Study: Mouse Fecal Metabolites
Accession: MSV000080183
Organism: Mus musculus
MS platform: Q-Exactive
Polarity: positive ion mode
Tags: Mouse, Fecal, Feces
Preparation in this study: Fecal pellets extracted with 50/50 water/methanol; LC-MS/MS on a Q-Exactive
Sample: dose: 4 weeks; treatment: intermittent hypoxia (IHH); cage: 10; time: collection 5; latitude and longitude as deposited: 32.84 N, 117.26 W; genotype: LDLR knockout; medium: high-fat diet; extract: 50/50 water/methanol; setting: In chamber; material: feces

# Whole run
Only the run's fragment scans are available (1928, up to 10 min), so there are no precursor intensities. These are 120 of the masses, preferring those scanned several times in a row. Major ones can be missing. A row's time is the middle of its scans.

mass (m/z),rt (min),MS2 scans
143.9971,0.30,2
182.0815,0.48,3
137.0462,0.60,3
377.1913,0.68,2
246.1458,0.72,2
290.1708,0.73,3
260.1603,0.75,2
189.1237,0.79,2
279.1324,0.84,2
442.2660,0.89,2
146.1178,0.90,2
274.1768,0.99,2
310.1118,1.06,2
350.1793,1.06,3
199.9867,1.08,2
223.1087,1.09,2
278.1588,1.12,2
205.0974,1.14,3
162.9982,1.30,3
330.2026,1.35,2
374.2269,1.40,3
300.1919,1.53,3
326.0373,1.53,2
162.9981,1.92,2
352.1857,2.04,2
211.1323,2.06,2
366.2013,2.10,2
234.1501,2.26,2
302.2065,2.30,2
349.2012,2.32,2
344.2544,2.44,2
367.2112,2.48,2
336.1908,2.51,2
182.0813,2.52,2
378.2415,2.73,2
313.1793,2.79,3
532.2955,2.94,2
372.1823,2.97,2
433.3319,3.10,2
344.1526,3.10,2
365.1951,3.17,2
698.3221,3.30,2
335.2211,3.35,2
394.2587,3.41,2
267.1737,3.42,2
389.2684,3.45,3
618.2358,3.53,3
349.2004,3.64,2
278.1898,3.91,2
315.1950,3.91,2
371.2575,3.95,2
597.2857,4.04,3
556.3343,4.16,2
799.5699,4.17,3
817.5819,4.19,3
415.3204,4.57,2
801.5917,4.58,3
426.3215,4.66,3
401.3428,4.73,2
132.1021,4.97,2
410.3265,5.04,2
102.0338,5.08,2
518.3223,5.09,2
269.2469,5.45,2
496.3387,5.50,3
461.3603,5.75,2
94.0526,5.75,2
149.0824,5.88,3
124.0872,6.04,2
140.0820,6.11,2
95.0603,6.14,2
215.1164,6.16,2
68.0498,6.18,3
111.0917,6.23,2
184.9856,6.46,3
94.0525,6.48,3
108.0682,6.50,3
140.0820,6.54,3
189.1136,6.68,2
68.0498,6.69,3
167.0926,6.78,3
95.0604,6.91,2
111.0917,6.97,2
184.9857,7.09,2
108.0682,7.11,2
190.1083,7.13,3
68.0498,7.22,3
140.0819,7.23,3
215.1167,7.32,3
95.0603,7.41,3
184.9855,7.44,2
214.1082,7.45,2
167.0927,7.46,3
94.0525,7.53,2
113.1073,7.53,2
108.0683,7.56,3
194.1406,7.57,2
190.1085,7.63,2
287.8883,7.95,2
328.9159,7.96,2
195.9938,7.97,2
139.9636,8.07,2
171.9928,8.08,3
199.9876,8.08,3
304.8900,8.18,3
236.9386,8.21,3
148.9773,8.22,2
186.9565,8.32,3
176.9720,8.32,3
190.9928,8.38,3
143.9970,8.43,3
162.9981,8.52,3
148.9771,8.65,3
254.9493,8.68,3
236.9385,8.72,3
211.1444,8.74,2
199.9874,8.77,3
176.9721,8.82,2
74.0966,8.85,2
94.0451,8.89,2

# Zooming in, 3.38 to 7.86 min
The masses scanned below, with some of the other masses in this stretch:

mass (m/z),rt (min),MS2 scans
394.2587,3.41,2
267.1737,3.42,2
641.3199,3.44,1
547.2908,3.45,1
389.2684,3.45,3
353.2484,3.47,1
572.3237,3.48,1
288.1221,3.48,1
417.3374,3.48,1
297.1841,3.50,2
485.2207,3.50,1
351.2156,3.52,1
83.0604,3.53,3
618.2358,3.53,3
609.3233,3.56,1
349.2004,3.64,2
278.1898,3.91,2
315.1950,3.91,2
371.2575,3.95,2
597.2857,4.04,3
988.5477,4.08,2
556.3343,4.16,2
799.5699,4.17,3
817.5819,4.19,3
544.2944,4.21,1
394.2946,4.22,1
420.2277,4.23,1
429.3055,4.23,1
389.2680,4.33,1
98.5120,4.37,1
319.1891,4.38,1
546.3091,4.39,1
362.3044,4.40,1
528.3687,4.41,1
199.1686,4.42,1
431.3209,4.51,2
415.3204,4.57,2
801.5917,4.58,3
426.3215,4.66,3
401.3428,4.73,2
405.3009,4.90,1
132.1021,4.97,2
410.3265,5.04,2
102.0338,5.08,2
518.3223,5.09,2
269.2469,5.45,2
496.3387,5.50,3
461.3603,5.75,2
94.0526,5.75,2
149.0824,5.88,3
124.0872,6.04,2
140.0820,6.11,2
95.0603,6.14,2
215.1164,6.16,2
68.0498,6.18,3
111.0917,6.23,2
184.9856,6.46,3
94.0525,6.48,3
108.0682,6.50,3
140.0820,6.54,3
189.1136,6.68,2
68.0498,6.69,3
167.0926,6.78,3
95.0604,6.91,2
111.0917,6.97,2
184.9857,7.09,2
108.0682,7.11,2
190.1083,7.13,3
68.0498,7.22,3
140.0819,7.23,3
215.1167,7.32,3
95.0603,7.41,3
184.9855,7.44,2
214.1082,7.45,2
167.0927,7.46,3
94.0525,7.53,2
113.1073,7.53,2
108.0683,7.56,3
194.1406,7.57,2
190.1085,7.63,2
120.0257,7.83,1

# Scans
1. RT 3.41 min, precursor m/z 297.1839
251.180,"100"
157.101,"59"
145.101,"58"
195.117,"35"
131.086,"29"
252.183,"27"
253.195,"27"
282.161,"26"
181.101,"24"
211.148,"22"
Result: Neutral losses: CO2 to 253.195, CH2O2 to 251.180. Low-mass fragments fit 157.101 C12H13+, 145.101 C11H13+, 131.086 C10H11+. Formula: undetermined. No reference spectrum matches.

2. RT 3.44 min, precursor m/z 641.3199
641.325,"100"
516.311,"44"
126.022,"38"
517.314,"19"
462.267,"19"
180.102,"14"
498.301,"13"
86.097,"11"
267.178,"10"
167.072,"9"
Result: Low-mass fragments fit 86.097 C5H12N+. Possible markers: 86.097 (leucine or isoleucine immonium). Formula: undetermined. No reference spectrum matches.

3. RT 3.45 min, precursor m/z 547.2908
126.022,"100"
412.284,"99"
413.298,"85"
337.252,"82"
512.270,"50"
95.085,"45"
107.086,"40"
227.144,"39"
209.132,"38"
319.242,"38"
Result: Low-mass fragments fit 107.086 C8H11+, 95.085 C7H11+. Formula: undetermined. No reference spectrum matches.

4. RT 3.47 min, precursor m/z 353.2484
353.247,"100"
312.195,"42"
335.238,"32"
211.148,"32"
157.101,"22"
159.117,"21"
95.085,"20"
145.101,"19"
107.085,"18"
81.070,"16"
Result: Neutral losses: H2O to 335.238. Ion formula probably C24H33O2+. Possibly formed in the source. Estimated probability 0.80.

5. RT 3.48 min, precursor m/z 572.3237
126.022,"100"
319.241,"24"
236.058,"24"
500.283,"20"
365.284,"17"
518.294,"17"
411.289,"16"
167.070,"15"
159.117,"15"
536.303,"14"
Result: Neutral losses: 2 H2O to 536.303, 3 H2O to 518.294. Ion C29H50NO8S+, likely [M+H]+ of C29H49NO8S; structure open. Estimated probability 0.74. Class: Steroids and steroid derivatives.

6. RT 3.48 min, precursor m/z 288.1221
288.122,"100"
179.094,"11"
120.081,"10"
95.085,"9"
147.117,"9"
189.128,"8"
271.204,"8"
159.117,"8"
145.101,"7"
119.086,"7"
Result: Low-mass fragments fit 159.117 C12H15+, 147.117 C11H15+, 145.101 C11H13+, 120.081 C8H10N+, 95.085 C7H11+. Possible markers: 120.081 (phenylalanine immonium). Tentative formulas, best first: C16H18NO4+, score 0.87. If right, neutral C16H17NO4, [M+H]+. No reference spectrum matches.

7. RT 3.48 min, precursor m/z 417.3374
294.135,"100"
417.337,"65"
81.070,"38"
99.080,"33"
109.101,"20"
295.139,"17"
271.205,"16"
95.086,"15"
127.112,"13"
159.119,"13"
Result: The ion is C27H45O3+. Estimated probability 0.92. Class: Steroids and steroid derivatives.

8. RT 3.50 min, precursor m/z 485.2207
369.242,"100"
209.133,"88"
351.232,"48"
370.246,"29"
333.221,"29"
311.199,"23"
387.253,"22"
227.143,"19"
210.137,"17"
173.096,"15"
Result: Ion C24H37O8S+, likely [M+H]+ of C24H36O8S; structure open. Estimated probability 0.87.

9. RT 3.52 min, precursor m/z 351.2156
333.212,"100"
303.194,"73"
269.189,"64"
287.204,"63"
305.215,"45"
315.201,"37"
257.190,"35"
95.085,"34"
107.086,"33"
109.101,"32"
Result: Low-mass fragments fit 109.101 C8H13+, 107.086 C8H11+, 95.085 C7H11+. Formula: undetermined. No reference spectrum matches.

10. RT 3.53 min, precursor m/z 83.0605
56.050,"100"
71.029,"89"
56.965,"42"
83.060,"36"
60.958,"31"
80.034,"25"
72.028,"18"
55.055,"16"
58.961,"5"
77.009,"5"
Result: Neutral losses: HCN to 56.050. The ion is C4H7N2+. A better scan would help confirm this. Some main peaks are unassigned, so the spectrum may be mixed.

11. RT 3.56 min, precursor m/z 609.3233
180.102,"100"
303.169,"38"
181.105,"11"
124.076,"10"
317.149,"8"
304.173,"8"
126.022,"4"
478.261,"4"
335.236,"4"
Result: Ion C33H45N4O7+, likely [M+H]+ of C33H44N4O7; structure open. Estimated probability 0.86.

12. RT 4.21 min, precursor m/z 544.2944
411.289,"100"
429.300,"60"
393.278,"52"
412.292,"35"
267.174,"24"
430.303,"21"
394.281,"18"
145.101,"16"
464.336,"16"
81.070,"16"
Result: Neutral losses: SO3 to 464.336. The ion is C27H46NO8S+.

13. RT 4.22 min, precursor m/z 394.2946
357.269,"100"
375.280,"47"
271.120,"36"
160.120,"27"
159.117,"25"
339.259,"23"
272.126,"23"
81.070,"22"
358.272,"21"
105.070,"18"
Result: Low-mass fragments fit 159.117 C12H15+, 105.070 C8H9+, 81.070 C6H9+. Formula: undetermined. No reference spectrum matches.

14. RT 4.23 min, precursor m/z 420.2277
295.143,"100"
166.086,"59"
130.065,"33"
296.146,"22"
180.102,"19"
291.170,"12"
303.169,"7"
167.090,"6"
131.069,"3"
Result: Ion formula probably C25H30N3O3+. Estimated probability 0.61.

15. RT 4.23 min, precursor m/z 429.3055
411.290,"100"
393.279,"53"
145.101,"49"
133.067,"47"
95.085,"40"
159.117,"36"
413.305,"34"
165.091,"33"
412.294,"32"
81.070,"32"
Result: Low-mass fragments fit 159.117 C12H15+, 145.101 C11H13+, 95.085 C7H11+, 81.070 C6H9+. Formula: undetermined. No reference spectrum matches.

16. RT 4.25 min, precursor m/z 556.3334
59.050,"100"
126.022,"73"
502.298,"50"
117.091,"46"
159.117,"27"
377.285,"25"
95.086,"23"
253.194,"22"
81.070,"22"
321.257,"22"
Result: Ion formula probably C29H50NO7S+. A better scan would help confirm this. Estimated probability 0.73.

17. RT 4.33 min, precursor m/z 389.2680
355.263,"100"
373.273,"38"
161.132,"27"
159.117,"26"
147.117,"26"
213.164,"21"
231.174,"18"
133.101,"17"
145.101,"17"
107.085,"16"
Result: The ion is C24H37O4+. Estimated probability 0.99. Class: Steroids and steroid derivatives.

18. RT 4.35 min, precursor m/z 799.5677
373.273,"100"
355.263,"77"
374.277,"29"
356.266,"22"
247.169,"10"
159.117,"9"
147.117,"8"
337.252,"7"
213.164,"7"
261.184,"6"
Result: Ion formula probably C48H79O9+. This ion alone may not settle the call. Estimated probability 0.74.

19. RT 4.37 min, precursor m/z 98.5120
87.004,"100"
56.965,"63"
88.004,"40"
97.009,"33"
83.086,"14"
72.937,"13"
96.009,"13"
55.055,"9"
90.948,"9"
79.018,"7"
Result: Formula: undetermined. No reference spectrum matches.

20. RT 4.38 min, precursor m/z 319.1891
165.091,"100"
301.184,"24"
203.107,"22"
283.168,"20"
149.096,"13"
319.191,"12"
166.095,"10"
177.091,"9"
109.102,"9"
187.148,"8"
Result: Neutral losses: 2 H2O to 283.168. Ion C19H27O4+, likely [M+H]+ of C19H26O4; structure open. Estimated probability 0.83.
Possible structures for C19H26O4 [M+H]+ (probability): Cc1c(C)c2c(c(C)c1O)C=CC(C)(CCCC(C)C(=O)O)O2 (in silico): 12%; not listed: 88%

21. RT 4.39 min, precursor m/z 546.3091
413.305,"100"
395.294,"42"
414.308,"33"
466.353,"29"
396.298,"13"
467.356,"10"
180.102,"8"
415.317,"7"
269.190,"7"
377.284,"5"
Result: Neutral losses: SO3 to 466.353. The ion is C27H48NO8S+.

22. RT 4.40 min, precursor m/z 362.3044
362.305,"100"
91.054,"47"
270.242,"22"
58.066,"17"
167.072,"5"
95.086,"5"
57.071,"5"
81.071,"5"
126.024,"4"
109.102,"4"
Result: [M]+ of C23H40NO2; probably C[N+](C)(CCCCCCCCCCCCCC(=O)O)Cc1ccccc1 or a near isomer. Estimated probability 0.72. Class: Benzene and substituted derivatives.

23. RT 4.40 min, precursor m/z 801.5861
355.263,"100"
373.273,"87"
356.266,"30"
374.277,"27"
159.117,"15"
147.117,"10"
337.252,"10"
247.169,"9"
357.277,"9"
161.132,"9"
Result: Low-mass fragments fit 161.132 C12H17+, 159.117 C12H15+, 147.117 C11H15+. Formula: undetermined. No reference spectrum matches.

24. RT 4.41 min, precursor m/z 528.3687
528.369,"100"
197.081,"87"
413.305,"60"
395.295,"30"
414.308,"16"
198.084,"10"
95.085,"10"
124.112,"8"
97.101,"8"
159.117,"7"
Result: Low-mass fragments fit 159.117 C12H15+, 124.112 C8H14N+, 97.101 C7H13+, 95.085 C7H11+. Formula: undetermined. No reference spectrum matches.

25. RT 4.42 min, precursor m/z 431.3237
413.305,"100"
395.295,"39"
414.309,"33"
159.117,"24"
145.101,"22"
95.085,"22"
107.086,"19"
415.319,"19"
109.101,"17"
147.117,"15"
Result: Low-mass fragments fit 159.117 C12H15+, 145.101 C11H13+, 109.101 C8H13+, 107.086 C8H11+, 95.085 C7H11+. Formula: undetermined. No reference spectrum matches.

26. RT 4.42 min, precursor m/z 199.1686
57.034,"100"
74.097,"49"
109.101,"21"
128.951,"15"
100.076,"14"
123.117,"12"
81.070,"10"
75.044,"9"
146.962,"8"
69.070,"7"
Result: Ion C12H23O2+, likely [M+H]+ of C12H22O2; structure open. Estimated probability 0.88.

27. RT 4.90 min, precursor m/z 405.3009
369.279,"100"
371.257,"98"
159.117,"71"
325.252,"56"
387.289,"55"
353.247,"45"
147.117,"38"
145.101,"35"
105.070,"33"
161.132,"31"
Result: The ion is C25H41O4+. Estimated probability 1.00.

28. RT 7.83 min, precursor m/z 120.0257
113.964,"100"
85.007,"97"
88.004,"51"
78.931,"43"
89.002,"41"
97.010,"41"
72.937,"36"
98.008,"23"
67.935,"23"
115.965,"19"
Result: Reads as inorganic or metal-containing ion. A better scan would help confirm this. Estimated probability 0.78.

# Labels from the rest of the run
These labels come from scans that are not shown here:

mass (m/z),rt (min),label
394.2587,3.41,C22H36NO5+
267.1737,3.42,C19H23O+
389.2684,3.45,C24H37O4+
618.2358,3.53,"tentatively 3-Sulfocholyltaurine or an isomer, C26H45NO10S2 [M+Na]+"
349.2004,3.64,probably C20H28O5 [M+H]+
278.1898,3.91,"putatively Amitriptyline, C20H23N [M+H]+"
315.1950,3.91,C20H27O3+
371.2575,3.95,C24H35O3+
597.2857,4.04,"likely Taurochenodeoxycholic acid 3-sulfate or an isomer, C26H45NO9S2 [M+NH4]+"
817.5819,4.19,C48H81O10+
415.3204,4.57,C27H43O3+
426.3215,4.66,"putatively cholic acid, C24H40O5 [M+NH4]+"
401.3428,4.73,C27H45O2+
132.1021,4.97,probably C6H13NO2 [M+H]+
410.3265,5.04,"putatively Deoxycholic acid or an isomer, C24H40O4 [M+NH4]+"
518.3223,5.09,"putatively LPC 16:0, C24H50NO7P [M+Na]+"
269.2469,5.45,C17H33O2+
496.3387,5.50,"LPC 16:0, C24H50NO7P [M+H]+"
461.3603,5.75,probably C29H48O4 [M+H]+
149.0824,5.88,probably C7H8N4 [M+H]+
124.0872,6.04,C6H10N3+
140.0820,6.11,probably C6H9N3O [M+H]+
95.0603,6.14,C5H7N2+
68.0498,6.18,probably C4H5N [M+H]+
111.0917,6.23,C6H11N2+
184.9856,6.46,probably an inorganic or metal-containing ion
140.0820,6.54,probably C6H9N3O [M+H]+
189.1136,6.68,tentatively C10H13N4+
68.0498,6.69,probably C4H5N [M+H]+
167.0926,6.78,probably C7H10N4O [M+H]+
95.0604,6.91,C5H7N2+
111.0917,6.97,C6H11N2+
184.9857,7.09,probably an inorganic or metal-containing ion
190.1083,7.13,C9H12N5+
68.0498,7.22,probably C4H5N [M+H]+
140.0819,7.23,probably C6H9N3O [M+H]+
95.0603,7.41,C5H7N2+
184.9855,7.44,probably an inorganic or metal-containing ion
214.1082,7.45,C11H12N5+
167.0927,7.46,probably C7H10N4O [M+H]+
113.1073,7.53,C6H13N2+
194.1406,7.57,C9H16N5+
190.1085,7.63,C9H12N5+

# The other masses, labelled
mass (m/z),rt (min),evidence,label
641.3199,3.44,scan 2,no label
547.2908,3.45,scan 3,no label
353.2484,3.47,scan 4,tentatively C24H33O2+
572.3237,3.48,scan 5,probably C29H49NO8S [M+H]+
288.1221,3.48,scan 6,no label
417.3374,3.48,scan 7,C27H45O3+
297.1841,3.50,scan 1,no label
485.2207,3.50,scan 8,probably C24H36O8S [M+H]+
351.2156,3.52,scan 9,no label
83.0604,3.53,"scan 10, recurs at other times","probably C4H7N2+ (the spectrum may be mixed) (perhaps background, or a peak's tail)"
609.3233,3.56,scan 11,probably C33H44N4O7 [M+H]+
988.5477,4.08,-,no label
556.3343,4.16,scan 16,tentatively C29H50NO7S+
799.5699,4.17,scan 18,tentatively C48H79O9+
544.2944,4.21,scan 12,probably C27H46NO8S+
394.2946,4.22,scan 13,no label
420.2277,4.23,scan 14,tentatively C25H30N3O3+
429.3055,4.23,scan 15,no label
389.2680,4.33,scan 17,C24H37O4+
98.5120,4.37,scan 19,no label
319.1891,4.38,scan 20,probably C19H26O4 [M+H]+
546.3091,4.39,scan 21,probably C27H48NO8S+
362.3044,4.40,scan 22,"likely C[N+](C)(CCCCCCCCCCCCCC(=O)O)Cc1ccccc1 or an isomer, C23H40NO2 [M]+"
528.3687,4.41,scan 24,no label
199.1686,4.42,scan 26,probably C12H22O2 [M+H]+
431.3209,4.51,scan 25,no label
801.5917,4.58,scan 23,no label
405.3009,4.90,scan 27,C25H41O4+
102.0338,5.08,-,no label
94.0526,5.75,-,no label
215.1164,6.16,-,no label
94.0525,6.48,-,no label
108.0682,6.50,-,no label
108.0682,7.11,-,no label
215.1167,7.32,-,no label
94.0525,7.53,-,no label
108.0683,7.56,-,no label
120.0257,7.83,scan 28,probably an inorganic or metal-containing ion